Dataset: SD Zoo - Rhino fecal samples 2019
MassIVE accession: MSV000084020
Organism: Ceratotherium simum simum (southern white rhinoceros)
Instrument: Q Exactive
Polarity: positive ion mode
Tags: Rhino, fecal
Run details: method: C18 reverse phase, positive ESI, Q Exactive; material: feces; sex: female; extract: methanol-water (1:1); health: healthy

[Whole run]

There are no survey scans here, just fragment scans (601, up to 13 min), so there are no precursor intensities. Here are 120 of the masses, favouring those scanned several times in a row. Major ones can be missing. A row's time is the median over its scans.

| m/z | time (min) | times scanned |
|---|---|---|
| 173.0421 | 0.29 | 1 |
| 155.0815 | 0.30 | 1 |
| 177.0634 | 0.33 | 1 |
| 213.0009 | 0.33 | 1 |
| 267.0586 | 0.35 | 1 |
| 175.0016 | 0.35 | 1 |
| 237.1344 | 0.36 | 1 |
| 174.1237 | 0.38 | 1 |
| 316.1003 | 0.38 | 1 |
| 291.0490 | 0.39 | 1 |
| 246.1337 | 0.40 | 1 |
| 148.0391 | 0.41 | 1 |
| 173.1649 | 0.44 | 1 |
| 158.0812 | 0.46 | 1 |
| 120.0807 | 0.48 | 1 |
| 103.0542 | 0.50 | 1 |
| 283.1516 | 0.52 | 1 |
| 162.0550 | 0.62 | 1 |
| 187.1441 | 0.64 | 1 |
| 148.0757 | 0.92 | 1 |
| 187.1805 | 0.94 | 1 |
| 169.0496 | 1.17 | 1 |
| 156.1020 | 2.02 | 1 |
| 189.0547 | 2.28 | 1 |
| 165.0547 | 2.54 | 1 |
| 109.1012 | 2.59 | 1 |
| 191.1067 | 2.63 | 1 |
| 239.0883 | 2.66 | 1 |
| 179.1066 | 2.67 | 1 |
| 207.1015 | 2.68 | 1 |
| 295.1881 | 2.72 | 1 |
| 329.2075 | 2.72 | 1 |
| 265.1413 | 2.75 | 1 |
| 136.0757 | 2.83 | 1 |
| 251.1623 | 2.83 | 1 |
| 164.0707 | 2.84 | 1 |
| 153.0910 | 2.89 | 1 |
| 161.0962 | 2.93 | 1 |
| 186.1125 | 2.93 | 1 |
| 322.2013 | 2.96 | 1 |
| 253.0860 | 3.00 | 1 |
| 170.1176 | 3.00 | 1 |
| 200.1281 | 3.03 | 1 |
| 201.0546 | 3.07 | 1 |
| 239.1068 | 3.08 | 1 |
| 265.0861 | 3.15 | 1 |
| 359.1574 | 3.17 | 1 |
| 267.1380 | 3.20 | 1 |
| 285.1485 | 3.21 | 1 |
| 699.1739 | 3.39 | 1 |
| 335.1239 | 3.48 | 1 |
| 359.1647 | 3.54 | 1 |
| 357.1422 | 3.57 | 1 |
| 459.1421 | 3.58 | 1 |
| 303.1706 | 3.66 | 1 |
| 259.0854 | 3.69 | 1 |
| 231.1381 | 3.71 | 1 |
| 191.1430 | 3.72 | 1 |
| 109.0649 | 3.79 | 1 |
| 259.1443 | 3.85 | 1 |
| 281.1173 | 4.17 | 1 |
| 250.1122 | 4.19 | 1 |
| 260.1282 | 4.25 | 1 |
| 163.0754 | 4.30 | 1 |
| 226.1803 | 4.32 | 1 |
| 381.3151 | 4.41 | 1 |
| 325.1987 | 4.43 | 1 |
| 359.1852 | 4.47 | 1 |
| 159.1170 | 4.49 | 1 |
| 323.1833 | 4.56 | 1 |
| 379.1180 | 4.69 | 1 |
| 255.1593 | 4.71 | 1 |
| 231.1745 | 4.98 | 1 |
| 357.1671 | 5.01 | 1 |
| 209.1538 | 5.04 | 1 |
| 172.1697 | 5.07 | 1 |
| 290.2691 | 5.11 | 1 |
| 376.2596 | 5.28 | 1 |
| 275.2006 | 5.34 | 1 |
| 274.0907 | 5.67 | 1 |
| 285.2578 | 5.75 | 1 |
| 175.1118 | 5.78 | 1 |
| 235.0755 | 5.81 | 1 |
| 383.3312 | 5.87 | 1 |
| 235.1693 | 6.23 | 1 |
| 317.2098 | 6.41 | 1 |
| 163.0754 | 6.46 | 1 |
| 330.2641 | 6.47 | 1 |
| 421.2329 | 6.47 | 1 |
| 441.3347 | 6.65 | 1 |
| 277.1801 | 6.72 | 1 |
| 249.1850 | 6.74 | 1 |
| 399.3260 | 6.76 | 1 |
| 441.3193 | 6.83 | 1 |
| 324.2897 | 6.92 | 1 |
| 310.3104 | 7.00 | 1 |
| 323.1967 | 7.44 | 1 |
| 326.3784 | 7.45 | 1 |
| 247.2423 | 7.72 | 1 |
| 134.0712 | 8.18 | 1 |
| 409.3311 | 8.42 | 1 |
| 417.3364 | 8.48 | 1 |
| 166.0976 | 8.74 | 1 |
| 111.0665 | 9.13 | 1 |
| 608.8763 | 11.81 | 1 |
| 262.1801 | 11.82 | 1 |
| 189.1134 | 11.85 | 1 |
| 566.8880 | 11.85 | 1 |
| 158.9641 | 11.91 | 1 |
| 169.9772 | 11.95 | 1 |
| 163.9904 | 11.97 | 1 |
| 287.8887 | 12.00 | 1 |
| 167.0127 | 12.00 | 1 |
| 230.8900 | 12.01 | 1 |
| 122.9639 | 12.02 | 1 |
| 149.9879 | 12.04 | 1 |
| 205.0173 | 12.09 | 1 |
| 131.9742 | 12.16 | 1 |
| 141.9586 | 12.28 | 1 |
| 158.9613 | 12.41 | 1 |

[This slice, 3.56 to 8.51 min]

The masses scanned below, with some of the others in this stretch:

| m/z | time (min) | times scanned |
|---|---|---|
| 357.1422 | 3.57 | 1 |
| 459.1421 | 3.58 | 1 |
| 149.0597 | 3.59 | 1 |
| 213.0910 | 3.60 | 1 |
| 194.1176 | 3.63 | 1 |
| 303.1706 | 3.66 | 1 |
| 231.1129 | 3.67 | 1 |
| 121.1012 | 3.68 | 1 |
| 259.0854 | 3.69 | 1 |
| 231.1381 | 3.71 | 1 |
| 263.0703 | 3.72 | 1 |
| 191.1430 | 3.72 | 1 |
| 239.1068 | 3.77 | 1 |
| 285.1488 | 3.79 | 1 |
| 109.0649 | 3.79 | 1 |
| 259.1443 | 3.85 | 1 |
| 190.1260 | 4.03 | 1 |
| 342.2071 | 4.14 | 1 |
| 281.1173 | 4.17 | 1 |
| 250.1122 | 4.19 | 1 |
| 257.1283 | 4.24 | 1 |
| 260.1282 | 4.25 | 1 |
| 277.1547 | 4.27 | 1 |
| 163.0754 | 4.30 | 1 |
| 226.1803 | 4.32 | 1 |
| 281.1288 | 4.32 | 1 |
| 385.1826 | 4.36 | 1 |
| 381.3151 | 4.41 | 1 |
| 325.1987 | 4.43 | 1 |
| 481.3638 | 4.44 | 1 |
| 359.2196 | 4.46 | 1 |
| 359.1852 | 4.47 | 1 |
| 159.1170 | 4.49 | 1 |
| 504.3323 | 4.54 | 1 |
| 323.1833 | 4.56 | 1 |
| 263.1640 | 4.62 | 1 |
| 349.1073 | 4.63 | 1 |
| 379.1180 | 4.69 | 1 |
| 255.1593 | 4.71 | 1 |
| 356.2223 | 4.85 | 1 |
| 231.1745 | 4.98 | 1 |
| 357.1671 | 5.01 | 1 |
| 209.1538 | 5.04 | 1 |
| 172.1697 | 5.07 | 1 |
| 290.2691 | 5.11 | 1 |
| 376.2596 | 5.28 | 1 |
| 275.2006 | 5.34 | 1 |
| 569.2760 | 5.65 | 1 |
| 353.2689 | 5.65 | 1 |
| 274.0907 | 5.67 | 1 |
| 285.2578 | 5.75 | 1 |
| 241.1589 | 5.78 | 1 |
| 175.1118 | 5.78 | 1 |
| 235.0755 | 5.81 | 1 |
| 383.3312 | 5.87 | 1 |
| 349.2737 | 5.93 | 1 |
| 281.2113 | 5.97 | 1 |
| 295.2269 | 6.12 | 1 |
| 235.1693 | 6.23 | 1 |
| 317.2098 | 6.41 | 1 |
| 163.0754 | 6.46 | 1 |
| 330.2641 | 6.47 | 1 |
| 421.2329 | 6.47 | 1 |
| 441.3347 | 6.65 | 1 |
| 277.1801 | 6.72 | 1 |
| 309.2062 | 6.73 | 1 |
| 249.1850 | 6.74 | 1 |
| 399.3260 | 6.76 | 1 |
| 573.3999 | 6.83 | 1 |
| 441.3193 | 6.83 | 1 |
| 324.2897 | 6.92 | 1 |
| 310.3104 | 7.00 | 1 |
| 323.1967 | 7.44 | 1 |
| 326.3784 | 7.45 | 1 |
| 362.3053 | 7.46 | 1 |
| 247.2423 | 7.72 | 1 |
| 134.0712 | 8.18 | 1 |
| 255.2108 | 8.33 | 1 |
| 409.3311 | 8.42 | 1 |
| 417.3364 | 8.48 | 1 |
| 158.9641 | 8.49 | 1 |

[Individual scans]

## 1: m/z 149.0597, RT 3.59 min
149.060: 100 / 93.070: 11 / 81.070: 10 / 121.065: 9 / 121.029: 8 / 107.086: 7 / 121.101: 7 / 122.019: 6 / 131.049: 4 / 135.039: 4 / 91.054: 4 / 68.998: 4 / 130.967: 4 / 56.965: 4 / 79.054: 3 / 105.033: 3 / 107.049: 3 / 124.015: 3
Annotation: Ion formula C9H9O2+; adduct and structure open. Confidence 1.00.
Peak formulas, by exact mass:
  68.998 = C3HO2+ (loss of C6H8)
  79.054 = C6H7+ (loss of C3H2O2)
  91.054 = C7H7+ (loss of C2H2O2)
  93.070 = C7H9+ (loss of C2O2)
  105.033 = C7H5O+ (loss of C2H4O)
  107.049 = C7H7O+ (loss of C2H2O)
  121.029 = C7H5O2+ (loss of C2H4)
  121.065 = C8H9O+ (loss of CO)
  131.049 = C9H7O+ (loss of H2O)
  149.060 = C9H9O2+ precursor

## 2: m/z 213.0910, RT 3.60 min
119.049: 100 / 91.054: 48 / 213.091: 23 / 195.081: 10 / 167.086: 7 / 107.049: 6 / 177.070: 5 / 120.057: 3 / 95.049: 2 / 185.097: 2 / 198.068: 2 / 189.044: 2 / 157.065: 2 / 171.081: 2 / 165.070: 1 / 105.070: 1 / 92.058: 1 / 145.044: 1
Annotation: Ion formula C14H13O2+; adduct and structure open. Confidence 1.00. Likely class: Stilbenes.
Peak formulas, by exact mass:
  91.054 = C7H7+ (loss of C7H6O2)
  107.049 = C7H7O+ (loss of C7H6O)
  119.049 = C8H7O+ (loss of C6H6O)
  167.086 = C13H11+ (loss of CH2O2)
  177.070 = C14H9+ (loss of 2 H2O)
  195.081 = C14H11O+ (loss of H2O)
  213.091 = C14H13O2+ precursor

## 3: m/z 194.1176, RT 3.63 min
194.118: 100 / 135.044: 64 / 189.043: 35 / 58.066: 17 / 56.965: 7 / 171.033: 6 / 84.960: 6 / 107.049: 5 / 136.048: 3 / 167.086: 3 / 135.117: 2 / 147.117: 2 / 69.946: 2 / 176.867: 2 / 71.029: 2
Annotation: Ion formula C11H16NO2+; adduct and structure open. Confidence 1.00.
Possible structures for C11H16NO2 [M]+ (probability):
  (4-carboxyphenyl)methyl-trimethylazanium, C[N+](C)(C)Cc1ccc(C(=O)O)cc1 (0.33)
  (3-carboxyphenyl)methyl-trimethylazanium, C[N+](C)(C)Cc1cccc(C(=O)O)c1 (0.13)
  none of these (0.54)
Peak formulas, by exact mass:
  58.066 = C3H8N+ (loss of C8H8O2)
  107.049 = C7H7O+ (loss of C4H9NO)
  135.044 = C8H7O2+ (loss of C3H9N)
  194.118 = C11H16NO2+ precursor

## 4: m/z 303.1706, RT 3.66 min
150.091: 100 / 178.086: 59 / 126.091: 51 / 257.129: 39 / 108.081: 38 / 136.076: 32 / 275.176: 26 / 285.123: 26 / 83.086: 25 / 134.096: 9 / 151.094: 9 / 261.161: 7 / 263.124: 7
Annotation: Ion formula C17H23N2O3+; adduct and structure open. Confidence 0.99.
Peak formulas, by exact mass:
  83.086 = C6H11+
  108.081 = C7H10N+ (loss of C10H13NO3)
  126.091 = C7H12NO+ (loss of C10H11NO2)
  134.096 = C9H12N+ (loss of C8H11NO3)
  136.076 = C8H10NO+ (loss of C9H13NO2)
  150.091 = C9H12NO+ (loss of C8H11NO2)
  178.086 = C10H12NO2+ (loss of C7H11NO)
  257.129 = C15H17N2O2+ (loss of C2H6O)
  261.161 = C15H21N2O2+ (loss of C2H2O)
  275.176 = C16H23N2O2+ (loss of CO)

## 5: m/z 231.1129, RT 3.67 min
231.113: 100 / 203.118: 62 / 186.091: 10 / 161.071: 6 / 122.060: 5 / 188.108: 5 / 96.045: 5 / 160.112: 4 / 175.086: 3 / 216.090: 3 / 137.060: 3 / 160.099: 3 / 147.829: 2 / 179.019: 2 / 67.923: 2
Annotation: Ion formula C13H15N2O2+; adduct and structure open. Confidence 0.99.
Peak formulas, by exact mass:
  96.045 = C5H6NO+ (loss of C8H9NO)
  122.060 = C7H8NO+ (loss of C6H7NO)
  137.060 = C8H9O2+ (loss of C5H6N2)
  160.112 = C11H14N+ (loss of C2HNO2)
  161.071 = C9H9N2O+ (loss of C4H6O)
  175.086 = C10H11N2O+ (loss of C3H4O)
  186.091 = C12H12NO+ (loss of CH3NO)
  188.108 = C12H14NO+ (loss of HNCO)
  203.118 = C12H15N2O+ (loss of CO)
  231.113 = C13H15N2O2+ precursor

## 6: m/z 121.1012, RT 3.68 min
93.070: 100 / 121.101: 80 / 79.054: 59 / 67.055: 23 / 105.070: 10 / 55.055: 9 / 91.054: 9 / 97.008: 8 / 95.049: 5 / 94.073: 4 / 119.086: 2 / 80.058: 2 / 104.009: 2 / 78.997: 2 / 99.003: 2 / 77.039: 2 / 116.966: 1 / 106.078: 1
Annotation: Ion formula C9H13+; adduct and structure open. Confidence 1.00.
Peak formulas, by exact mass:
  55.055 = C4H7+ (loss of C5H6)
  67.055 = C5H7+ (loss of C4H6)
  79.054 = C6H7+ (loss of C3H6)
  91.054 = C7H7+ (loss of C2H6)
  93.070 = C7H9+ (loss of C2H4)
  105.070 = C8H9+ (loss of CH4)
  121.101 = C9H13+ precursor

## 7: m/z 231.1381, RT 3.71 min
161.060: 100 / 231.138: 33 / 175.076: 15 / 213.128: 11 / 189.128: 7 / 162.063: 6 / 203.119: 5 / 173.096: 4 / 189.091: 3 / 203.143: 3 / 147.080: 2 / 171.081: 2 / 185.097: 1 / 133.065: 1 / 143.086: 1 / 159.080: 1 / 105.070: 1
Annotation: Ion formula C15H19O2+; adduct and structure open. Confidence 1.00.
Peak formulas, by exact mass:
  161.060 = C10H9O2+ (loss of C5H10)
  175.076 = C11H11O2+ (loss of C4H8)
  189.128 = C13H17O+ (loss of C2H2O)
  213.128 = C15H17O+ (loss of H2O)
  231.138 = C15H19O2+ precursor

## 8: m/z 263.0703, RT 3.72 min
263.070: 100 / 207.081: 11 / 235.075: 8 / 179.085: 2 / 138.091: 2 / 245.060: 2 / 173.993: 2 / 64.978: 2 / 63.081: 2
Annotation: Ion formula C17H11O3+; adduct and structure open. Confidence 1.00.
Peak formulas, by exact mass:
  179.085 = C14H11+ (loss of C3O3)
  207.081 = C15H11O+ (loss of C2O2)
  235.075 = C16H11O2+ (loss of CO)
  245.060 = C17H9O2+ (loss of H2O)
  263.070 = C17H11O3+ precursor

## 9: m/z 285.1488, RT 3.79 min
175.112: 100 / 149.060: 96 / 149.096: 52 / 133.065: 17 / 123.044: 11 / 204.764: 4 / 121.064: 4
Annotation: Ion formula C18H21O3+; adduct and structure open. Confidence 1.00.
Peak formulas, by exact mass:
  123.044 = C7H7O2+ (loss of C11H14O)
  133.065 = C9H9O+ (loss of C9H12O2)
  149.060 = C9H9O2+ (loss of C9H12O)
  149.096 = C10H13O+ (loss of C8H8O2)
  175.112 = C12H15O+ (loss of C6H6O2)

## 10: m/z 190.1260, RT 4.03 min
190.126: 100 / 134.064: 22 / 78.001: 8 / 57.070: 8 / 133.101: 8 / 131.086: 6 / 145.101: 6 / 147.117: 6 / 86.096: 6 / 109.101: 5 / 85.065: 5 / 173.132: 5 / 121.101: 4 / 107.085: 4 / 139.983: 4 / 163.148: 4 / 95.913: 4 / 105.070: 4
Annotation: Ion formula C9H20NOS+; adduct and structure open. Confidence 0.99.
Peak formulas, by exact mass:
  57.070 = C4H9+ (loss of C5H11NOS)
  78.001 = CH4NOS+ (loss of C8H16)
  85.065 = C5H9O+ (loss of C4H11NS)
  86.096 = C5H12N+ (loss of C4H8OS)
  107.085 = C8H11+
  109.101 = C8H13+
  121.101 = C9H13+
  134.064 = C5H12NOS+ (loss of C4H8)
  190.126 = C9H20NOS+ precursor

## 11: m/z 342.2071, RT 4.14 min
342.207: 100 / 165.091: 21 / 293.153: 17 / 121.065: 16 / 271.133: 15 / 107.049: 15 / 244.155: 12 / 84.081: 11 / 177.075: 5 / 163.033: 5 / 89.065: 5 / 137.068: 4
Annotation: Ion formula C21H28NO3+; adduct and structure open. Confidence 0.91.
Peak formulas, by exact mass:
  84.081 = C5H10N+
  107.049 = C7H7O+
  121.065 = C8H9O+
  165.091 = C10H13O2+ (loss of C11H15NO)
  271.133 = C17H19O3+ (loss of C4H9N)
  342.207 = C21H28NO3+ precursor

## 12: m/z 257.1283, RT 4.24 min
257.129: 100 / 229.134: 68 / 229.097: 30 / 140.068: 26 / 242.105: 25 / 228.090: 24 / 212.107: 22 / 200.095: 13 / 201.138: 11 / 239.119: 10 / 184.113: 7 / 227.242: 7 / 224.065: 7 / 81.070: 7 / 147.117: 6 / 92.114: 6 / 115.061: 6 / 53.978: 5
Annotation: Ion formula C15H17N2O2+; adduct and structure open. Confidence 1.00.
Peak formulas, by exact mass:
  81.070 = C6H9+ (loss of C9H8N2O2)
  147.117 = C11H15+ (loss of C4H2N2O2)
  184.113 = C13H14N+ (loss of C2H3NO2)
  200.095 = C12H12N2O+•
  201.138 = C13H17N2+ (loss of C2O2)
  212.107 = C14H14NO+ (loss of CH3NO)
  228.090 = C13H12N2O2+•
  229.097 = C13H13N2O2+ (loss of C2H4)
  229.134 = C14H17N2O+ (loss of CO)
  239.119 = C15H15N2O+ (loss of H2O)
  242.105 = C14H14N2O2+•
  257.129 = C15H17N2O2+ precursor

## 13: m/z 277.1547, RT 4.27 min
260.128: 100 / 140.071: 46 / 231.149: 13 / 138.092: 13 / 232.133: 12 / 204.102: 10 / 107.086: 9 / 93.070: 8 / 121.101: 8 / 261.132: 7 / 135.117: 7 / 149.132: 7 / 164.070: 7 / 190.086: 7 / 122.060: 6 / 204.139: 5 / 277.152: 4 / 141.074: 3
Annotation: Ion formula C15H21N2O3+; adduct and structure open. Confidence 0.99.
Peak formulas, by exact mass:
  93.070 = C7H9+ (loss of C8H12N2O3)
  107.086 = C8H11+ (loss of C7H10N2O3)
  121.101 = C9H13+ (loss of C6H8N2O3)
  122.060 = C7H8NO+ (loss of C8H13NO2)
  135.117 = C10H15+ (loss of C5H6N2O3)
  138.092 = C8H12NO+ (loss of C7H9NO2)
  140.071 = C7H10NO2+ (loss of C8H11NO)
  149.132 = C11H17+ (loss of C4H4N2O3)
  164.070 = C9H10NO2+ (loss of C6H11NO)
  190.086 = C11H12NO2+ (loss of C4H9NO)
  204.102 = C12H14NO2+ (loss of C3H7NO)
  204.139 = C13H18NO+ (loss of C2H3NO2)
  231.149 = C14H19N2O+ (loss of CH2O2)
  232.133 = C14H18NO2+ (loss of CH3NO)
  260.128 = C15H18NO3+ (loss of NH3)
  277.152 = C15H21N2O3+ precursor

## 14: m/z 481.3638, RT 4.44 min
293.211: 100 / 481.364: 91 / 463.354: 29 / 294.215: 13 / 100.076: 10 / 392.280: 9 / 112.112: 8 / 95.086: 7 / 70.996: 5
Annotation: Ion formula probably C27H49N2O5+. This scan alone may not settle the call. Confidence 0.72.
Peak formulas, by exact mass:
  95.086 = C7H11+
  100.076 = C5H10NO+
  112.112 = C7H14N+
  293.211 = C18H29O3+ (loss of C9H20N2O2)
  392.280 = C23H38NO4+ (loss of C4H11NO)
  463.354 = C27H47N2O4+ (loss of H2O)
  481.364 = C27H49N2O5+ precursor

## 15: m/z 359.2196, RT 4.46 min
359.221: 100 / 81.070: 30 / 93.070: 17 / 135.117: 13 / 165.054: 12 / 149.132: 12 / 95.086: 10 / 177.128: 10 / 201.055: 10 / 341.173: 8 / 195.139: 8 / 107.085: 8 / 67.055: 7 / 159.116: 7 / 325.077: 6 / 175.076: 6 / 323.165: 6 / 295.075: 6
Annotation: Ion formula C20H32NaO4+; adduct and structure open. Another ion of the same compound would help confirm this. Confidence 0.98.
Peak formulas, by exact mass:
  67.055 = C5H7+
  81.070 = C6H9+
  93.070 = C7H9+
  95.086 = C7H11+
  107.085 = C8H11+
  135.117 = C10H15+
  149.132 = C11H17+
  159.116 = C12H15+
  165.054 = C9H9O3+ (loss of C11H23NaO)
  175.076 = C11H11O2+
  177.128 = C12H17O+ (loss of C8H15NaO3)
  195.139 = C12H19O2+ (loss of C8H13NaO2)
  359.221 = C20H32NaO4+ precursor

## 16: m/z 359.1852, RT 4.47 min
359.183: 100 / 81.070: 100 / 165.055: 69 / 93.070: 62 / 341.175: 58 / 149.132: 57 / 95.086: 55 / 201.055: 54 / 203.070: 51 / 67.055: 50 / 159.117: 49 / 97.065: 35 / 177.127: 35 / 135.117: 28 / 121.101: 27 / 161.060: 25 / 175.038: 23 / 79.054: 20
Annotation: Ion formula C21H27O5+; adduct and structure open. Confidence 0.99.
Peak formulas, by exact mass:
  67.055 = C5H7+
  79.054 = C6H7+
  81.070 = C6H9+
  93.070 = C7H9+
  95.086 = C7H11+
  97.065 = C6H9O+
  121.101 = C9H13+
  135.117 = C10H15+
  149.132 = C11H17+
  159.117 = C12H15+
  161.060 = C10H9O2+ (loss of C11H18O3)
  165.055 = C9H9O3+ (loss of C12H18O2)
  175.038 = C10H7O3+ (loss of C11H20O2)
  177.127 = C12H17O+ (loss of C9H10O4)
  201.055 = C12H9O3+ (loss of C9H18O2)
  203.070 = C12H11O3+ (loss of C9H16O2)
  341.175 = C21H25O4+ (loss of H2O)
  359.183 = C21H27O5+ precursor

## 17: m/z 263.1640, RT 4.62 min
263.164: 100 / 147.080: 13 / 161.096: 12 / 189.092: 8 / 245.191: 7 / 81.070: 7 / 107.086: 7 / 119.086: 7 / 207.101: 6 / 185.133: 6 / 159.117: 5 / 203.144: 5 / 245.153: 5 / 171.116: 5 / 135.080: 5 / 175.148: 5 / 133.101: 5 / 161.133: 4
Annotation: Ion formula C16H23O3+; adduct and structure open. Confidence 1.00.
Peak formulas, by exact mass:
  81.070 = C6H9+ (loss of C10H14O3)
  107.086 = C8H11+ (loss of C8H12O3)
  119.086 = C9H11+ (loss of C7H12O3)
  133.101 = C10H13+ (loss of C6H10O3)
  135.080 = C9H11O+ (loss of C7H12O2)
  147.080 = C10H11O+ (loss of C6H12O2)
  159.117 = C12H15+ (loss of C4H8O3)
  161.096 = C11H13O+ (loss of C5H10O2)
  161.133 = C12H17+ (loss of C4H6O3)
  171.116 = C13H15+ (loss of C3H8O3)
  175.148 = C13H19+ (loss of C3H4O3)
  185.133 = C14H17+ (loss of C2H6O3)
  189.092 = C12H13O2+ (loss of C4H10O)
  203.144 = C14H19O+ (loss of C2H4O2)
  207.101 = C12H15O3+ (loss of C4H8)
  245.153 = C16H21O2+ (loss of H2O)
  263.164 = C16H23O3+ precursor

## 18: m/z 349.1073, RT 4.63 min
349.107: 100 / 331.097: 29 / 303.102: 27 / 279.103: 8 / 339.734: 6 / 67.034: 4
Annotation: Likely formula C21H16O5 ([M+H]+, ion C21H17O5+). Confidence 0.94.
Possible structures for C21H16O5 [M+H]+ (probability):
  Cc1cc2oc(=O)c(CC(=O)O)c(C)c2c2occ(-c3ccccc3)c12 (0.12)
  Cc1c(CC(=O)O)c(=O)oc2c(C)c3occ(-c4ccccc4)c3cc12 (0.03)
  none of these (0.85)
Peak formulas, by exact mass:
  303.102 = C20H15O3+ (loss of CH2O2)
  331.097 = C21H15O4+ (loss of H2O)
  349.107 = C21H17O5+ precursor

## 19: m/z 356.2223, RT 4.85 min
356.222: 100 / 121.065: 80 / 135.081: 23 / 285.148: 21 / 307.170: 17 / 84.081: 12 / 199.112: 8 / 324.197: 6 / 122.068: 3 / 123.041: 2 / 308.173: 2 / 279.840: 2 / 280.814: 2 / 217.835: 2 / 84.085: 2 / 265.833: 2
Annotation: Ion formula C22H30NO3+; adduct and structure open. Confidence 1.00.
Peak formulas, by exact mass:
  84.081 = C5H10N+
  121.065 = C8H9O+
  135.081 = C9H11O+
  199.112 = C14H15O+ (loss of C8H15NO2)
  285.148 = C18H21O3+ (loss of C4H9N)
  307.170 = C21H23O2+
  324.197 = C21H26NO2+ (loss of CH4O)
  356.222 = C22H30NO3+ precursor

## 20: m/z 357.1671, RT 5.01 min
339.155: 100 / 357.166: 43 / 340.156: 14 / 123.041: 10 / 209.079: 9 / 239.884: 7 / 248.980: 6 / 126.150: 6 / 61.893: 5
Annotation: Ion formula probably C19H26NaO5+. Another ion of the same compound would help confirm this.

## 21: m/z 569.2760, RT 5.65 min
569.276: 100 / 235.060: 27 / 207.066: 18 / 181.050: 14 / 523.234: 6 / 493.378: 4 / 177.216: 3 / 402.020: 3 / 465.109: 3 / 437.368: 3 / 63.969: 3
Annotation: Neutral losses: C2H6O to 523.234. Ranked ion formulas (unconfirmed): C32H41O9+ 0.14. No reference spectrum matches.

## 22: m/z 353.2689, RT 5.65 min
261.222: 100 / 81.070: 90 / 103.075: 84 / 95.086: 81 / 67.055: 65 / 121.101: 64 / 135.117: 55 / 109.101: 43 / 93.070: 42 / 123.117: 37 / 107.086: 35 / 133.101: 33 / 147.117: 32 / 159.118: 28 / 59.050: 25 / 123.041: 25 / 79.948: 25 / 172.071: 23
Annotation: Likely formula C21H36O4 ([M+H]+, ion C21H37O4+). Confidence 0.93.
Peak formulas, by exact mass:
  59.050 = C3H7O+
  67.055 = C5H7+
  81.070 = C6H9+
  93.070 = C7H9+
  95.086 = C7H11+
  103.075 = C5H11O2+
  107.086 = C8H11+
  109.101 = C8H13+
  121.101 = C9H13+
  123.117 = C9H15+
  133.101 = C10H13+
  135.117 = C10H15+
  147.117 = C11H15+
  159.118 = C12H15+
  261.222 = C18H29O+ (loss of C3H8O3)

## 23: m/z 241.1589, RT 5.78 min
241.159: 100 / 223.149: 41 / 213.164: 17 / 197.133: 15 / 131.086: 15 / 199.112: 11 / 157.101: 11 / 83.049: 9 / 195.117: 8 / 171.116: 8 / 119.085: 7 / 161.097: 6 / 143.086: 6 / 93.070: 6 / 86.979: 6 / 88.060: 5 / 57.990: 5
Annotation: Ion formula C17H21O+; adduct and structure open. Confidence 0.99.
Peak formulas, by exact mass:
  83.049 = C5H7O+ (loss of C12H14)
  93.070 = C7H9+ (loss of C10H12O)
  119.085 = C9H11+ (loss of C8H10O)
  131.086 = C10H11+ (loss of C7H10O)
  143.086 = C11H11+ (loss of C6H10O)
  157.101 = C12H13+ (loss of C5H8O)
  171.116 = C13H15+ (loss of C4H6O)
  195.117 = C15H15+ (loss of C2H6O)
  197.133 = C15H17+ (loss of C2H4O)
  199.112 = C14H15O+ (loss of C3H6)
  213.164 = C16H21+ (loss of CO)
  223.149 = C17H19+ (loss of H2O)
  241.159 = C17H21O+ precursor

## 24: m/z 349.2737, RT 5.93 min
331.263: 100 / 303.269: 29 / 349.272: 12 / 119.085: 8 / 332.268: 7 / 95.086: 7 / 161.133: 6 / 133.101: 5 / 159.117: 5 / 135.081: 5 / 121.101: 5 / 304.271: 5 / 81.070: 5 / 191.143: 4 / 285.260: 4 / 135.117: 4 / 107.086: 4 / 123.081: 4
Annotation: Ion formula C22H37O3+; adduct and structure open. Confidence 1.00.
Peak formulas, by exact mass:
  81.070 = C6H9+
  95.086 = C7H11+
  119.085 = C9H11+
  121.101 = C9H13+
  133.101 = C10H13+
  135.081 = C9H11O+
  159.117 = C12H15+ (loss of C10H22O3)
  161.133 = C12H17+ (loss of C10H20O3)
  191.143 = C13H19O+ (loss of C9H18O2)
  303.269 = C21H35O+ (loss of CH2O2)
  331.263 = C22H35O2+ (loss of H2O)
  349.272 = C22H37O3+ precursor

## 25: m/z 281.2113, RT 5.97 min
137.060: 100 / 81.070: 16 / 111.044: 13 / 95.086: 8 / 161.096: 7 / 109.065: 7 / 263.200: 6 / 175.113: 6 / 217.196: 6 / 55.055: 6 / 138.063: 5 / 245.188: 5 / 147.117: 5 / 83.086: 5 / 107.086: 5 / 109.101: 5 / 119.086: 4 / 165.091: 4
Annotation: Ion formula C17H29O3+; adduct and structure open. Confidence 0.99.
Peak formulas, by exact mass:
  55.055 = C4H7+
  81.070 = C6H9+
  83.086 = C6H11+ (loss of C11H18O3)
  95.086 = C7H11+ (loss of C10H18O3)
  107.086 = C8H11+ (loss of C9H18O3)
  109.065 = C7H9O+ (loss of C10H20O2)
  109.101 = C8H13+ (loss of C9H16O3)
  111.044 = C6H7O2+ (loss of C11H22O)
  119.086 = C9H11+ (loss of C8H18O3)
  137.060 = C8H9O2+ (loss of C9H20O)
  147.117 = C11H15+ (loss of C6H14O3)
  165.091 = C10H13O2+ (loss of C7H16O)
  217.196 = C16H25+ (loss of CH2O2 + H2O)
  263.200 = C17H27O2+ (loss of H2O)

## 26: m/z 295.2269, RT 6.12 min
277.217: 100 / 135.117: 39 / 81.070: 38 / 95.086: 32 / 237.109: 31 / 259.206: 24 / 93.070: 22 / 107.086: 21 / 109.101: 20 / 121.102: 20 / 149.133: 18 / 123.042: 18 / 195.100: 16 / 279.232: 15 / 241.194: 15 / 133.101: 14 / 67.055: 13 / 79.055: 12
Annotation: Ion formula C18H31O3+; adduct and structure open. Confidence 1.00.
Peak formulas, by exact mass:
  67.055 = C5H7+
  79.055 = C6H7+
  81.070 = C6H9+
  93.070 = C7H9+
  95.086 = C7H11+
  107.086 = C8H11+ (loss of C10H20O3)
  109.101 = C8H13+ (loss of C10H18O3)
  121.102 = C9H13+ (loss of C9H18O3)
  133.101 = C10H13+ (loss of C8H18O3)
  135.117 = C10H15+ (loss of C8H16O3)
  149.133 = C11H17+ (loss of C7H14O3)
  241.194 = C18H25+ (loss of 3 H2O)
  259.206 = C18H27O+ (loss of 2 H2O)
  277.217 = C18H29O2+ (loss of H2O)

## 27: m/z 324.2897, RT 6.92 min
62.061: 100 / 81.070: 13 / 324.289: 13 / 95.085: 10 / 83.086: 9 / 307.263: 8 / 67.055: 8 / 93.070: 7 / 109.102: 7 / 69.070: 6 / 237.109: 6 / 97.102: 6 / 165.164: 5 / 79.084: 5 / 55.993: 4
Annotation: Tentatively the lipid NAE 18:2 (C20H37NO2, [M+H]+). Confidence 0.63.
Peak formulas, by exact mass:
  62.061 = C2H8NO+
  67.055 = C5H7+
  69.070 = C5H9+
  81.070 = C6H9+
  83.086 = C6H11+
  93.070 = C7H9+
  95.085 = C7H11+
  97.102 = C7H13+
  109.102 = C8H13+
  165.164 = C12H21+ (loss of C8H17NO2)
  307.263 = C20H35O2+ (loss of NH3)
  324.289 = C20H38NO2+ precursor

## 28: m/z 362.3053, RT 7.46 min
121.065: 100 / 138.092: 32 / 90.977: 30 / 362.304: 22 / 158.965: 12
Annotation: Ion formula C23H40NO2+; adduct and structure open. Confidence 1.00. Likely class: Phenols.
Peak formulas, by exact mass:
  121.065 = C8H9O+
  138.092 = C8H12NO+
  362.304 = C23H40NO2+ precursor

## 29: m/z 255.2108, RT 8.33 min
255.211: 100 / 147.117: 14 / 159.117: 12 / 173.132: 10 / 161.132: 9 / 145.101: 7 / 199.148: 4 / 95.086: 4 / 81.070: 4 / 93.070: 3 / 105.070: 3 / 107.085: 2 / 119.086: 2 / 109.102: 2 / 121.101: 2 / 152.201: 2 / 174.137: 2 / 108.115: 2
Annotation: Ion formula C19H27+; adduct and structure open. Confidence 1.00. Likely class: Steroids and steroid derivatives.
Possible structures for C19H30O2 [M+H-2H2O]+ (probability):
  CC12C=CCC1C1C(O)CC3CC(O)CCC3(C)C1CC2 (0.10)
  none of these (0.90)
Peak formulas, by exact mass:
  81.070 = C6H9+ (loss of C13H18)
  93.070 = C7H9+ (loss of C12H18)
  95.086 = C7H11+ (loss of C12H16)
  105.070 = C8H9+ (loss of C11H18)
  107.085 = C8H11+ (loss of C11H16)
  109.102 = C8H13+ (loss of C11H14)
  119.086 = C9H11+ (loss of C10H16)
  121.101 = C9H13+ (loss of C10H14)
  145.101 = C11H13+ (loss of C8H14)
  147.117 = C11H15+ (loss of C8H12)
  159.117 = C12H15+ (loss of C7H12)
  161.132 = C12H17+ (loss of C7H10)
  173.132 = C13H17+ (loss of C6H10)
  199.148 = C15H19+ (loss of C4H8)
  255.211 = C19H27+ precursor

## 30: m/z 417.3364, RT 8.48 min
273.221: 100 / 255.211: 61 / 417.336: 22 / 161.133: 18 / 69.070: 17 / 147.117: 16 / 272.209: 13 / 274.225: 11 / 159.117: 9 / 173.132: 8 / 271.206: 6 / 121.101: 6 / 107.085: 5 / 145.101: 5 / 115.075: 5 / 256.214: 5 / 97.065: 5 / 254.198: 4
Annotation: C27H44O3, seen as [M+H]+. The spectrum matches Tigogenin, CC1CCC2(OC1)OC1CC3C4CCC5CC(O)CCC5(C)C4CCC3(C)C1C2C (MSI level 2). Stereochemistry is not determined. Belongs to Lipids and lipid-like molecules / Prenol lipids.
Peak formulas, by exact mass:
  69.070 = C5H9+
  97.065 = C6H9O+
  115.075 = C6H11O2+
  121.101 = C9H13+
  145.101 = C11H13+
  147.117 = C11H15+
  159.117 = C12H15+
  161.133 = C12H17+
  173.132 = C13H17+
  255.211 = C19H27+ (loss of C8H18O3)
  273.221 = C19H29O+ (loss of C8H16O2)
  417.336 = C27H45O3+ precursor

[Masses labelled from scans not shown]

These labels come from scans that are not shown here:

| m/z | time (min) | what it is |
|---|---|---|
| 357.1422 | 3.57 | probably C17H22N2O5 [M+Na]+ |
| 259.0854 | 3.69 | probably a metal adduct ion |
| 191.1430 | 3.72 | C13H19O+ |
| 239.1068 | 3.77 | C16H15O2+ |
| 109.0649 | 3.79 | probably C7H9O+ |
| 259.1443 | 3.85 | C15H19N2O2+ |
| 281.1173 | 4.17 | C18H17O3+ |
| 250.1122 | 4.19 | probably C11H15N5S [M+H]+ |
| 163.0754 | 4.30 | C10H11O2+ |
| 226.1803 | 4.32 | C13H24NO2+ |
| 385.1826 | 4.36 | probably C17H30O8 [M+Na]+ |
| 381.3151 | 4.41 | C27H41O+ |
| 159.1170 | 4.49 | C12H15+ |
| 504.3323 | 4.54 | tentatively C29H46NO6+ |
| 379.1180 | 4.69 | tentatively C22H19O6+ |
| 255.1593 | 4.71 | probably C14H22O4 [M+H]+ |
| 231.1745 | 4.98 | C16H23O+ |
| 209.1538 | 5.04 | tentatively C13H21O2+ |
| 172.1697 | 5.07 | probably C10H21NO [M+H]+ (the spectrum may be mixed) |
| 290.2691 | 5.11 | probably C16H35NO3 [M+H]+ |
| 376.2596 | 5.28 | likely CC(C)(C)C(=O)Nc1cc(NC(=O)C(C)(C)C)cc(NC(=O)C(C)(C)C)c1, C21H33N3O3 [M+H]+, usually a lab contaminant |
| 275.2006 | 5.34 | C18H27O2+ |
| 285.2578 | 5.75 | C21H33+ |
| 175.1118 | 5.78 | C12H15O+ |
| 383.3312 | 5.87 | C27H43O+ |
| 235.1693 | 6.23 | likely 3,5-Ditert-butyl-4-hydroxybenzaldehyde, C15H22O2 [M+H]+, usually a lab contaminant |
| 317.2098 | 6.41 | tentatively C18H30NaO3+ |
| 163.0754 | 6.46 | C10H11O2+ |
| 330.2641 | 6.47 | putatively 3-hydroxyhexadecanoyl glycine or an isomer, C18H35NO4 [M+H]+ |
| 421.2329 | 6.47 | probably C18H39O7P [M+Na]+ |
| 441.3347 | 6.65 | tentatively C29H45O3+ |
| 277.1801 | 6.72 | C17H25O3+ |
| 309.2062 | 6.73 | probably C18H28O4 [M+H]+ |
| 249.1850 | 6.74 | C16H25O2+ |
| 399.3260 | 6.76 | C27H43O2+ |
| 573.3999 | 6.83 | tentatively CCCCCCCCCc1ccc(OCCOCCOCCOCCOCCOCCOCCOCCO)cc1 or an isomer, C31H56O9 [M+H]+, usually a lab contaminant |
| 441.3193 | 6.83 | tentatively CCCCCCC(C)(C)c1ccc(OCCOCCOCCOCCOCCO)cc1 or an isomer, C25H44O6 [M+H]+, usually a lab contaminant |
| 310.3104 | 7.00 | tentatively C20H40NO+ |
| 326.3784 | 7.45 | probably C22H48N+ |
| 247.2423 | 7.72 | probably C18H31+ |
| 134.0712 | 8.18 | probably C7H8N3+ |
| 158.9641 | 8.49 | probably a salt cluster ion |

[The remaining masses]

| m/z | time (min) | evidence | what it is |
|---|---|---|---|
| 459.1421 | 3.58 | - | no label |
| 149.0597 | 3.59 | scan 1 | C9H9O2+ |
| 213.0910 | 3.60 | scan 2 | C14H13O2+ |
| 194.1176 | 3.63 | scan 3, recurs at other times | C11H16NO2+ (perhaps background, or a peak's tail) |
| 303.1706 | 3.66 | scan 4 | C17H23N2O3+ |
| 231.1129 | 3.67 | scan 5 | C13H15N2O2+ |
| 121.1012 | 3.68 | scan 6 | C9H13+ |
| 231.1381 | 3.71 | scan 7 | C15H19O2+ |
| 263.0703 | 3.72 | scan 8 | C17H11O3+ |
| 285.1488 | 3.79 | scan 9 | C18H21O3+ |
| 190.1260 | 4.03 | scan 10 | C9H20NOS+ |
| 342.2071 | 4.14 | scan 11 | C21H28NO3+ |
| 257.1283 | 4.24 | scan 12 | C15H17N2O2+ |
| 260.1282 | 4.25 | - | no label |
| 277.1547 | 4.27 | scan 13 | C15H21N2O3+ |
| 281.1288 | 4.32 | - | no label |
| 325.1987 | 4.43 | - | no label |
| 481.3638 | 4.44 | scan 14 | tentatively C27H49N2O5+ |
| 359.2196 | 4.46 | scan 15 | probably C20H32NaO4+ |
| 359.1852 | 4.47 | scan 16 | C21H27O5+ |
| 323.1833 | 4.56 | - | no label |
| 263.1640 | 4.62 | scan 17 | C16H23O3+ |
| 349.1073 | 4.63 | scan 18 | probably C21H16O5 [M+H]+ |
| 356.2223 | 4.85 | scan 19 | C22H30NO3+ |
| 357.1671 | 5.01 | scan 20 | tentatively C19H26NaO5+ |
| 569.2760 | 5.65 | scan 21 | no label |
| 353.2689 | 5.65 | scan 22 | probably C21H36O4 [M+H]+ |
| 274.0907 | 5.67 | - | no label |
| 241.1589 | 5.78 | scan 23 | C17H21O+ |
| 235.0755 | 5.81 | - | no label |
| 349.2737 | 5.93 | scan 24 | C22H37O3+ |
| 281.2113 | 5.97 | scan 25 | C17H29O3+ |
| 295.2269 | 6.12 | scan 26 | C18H31O3+ |
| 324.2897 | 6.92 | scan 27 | tentatively NAE 18:2, C20H37NO2 [M+H]+ |
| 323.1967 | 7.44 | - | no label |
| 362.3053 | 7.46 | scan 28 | C23H40NO2+ |
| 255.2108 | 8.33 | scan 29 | C19H27+ |
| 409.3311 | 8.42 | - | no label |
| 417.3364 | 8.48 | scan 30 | putatively Tigogenin, C27H44O3 [M+H]+ |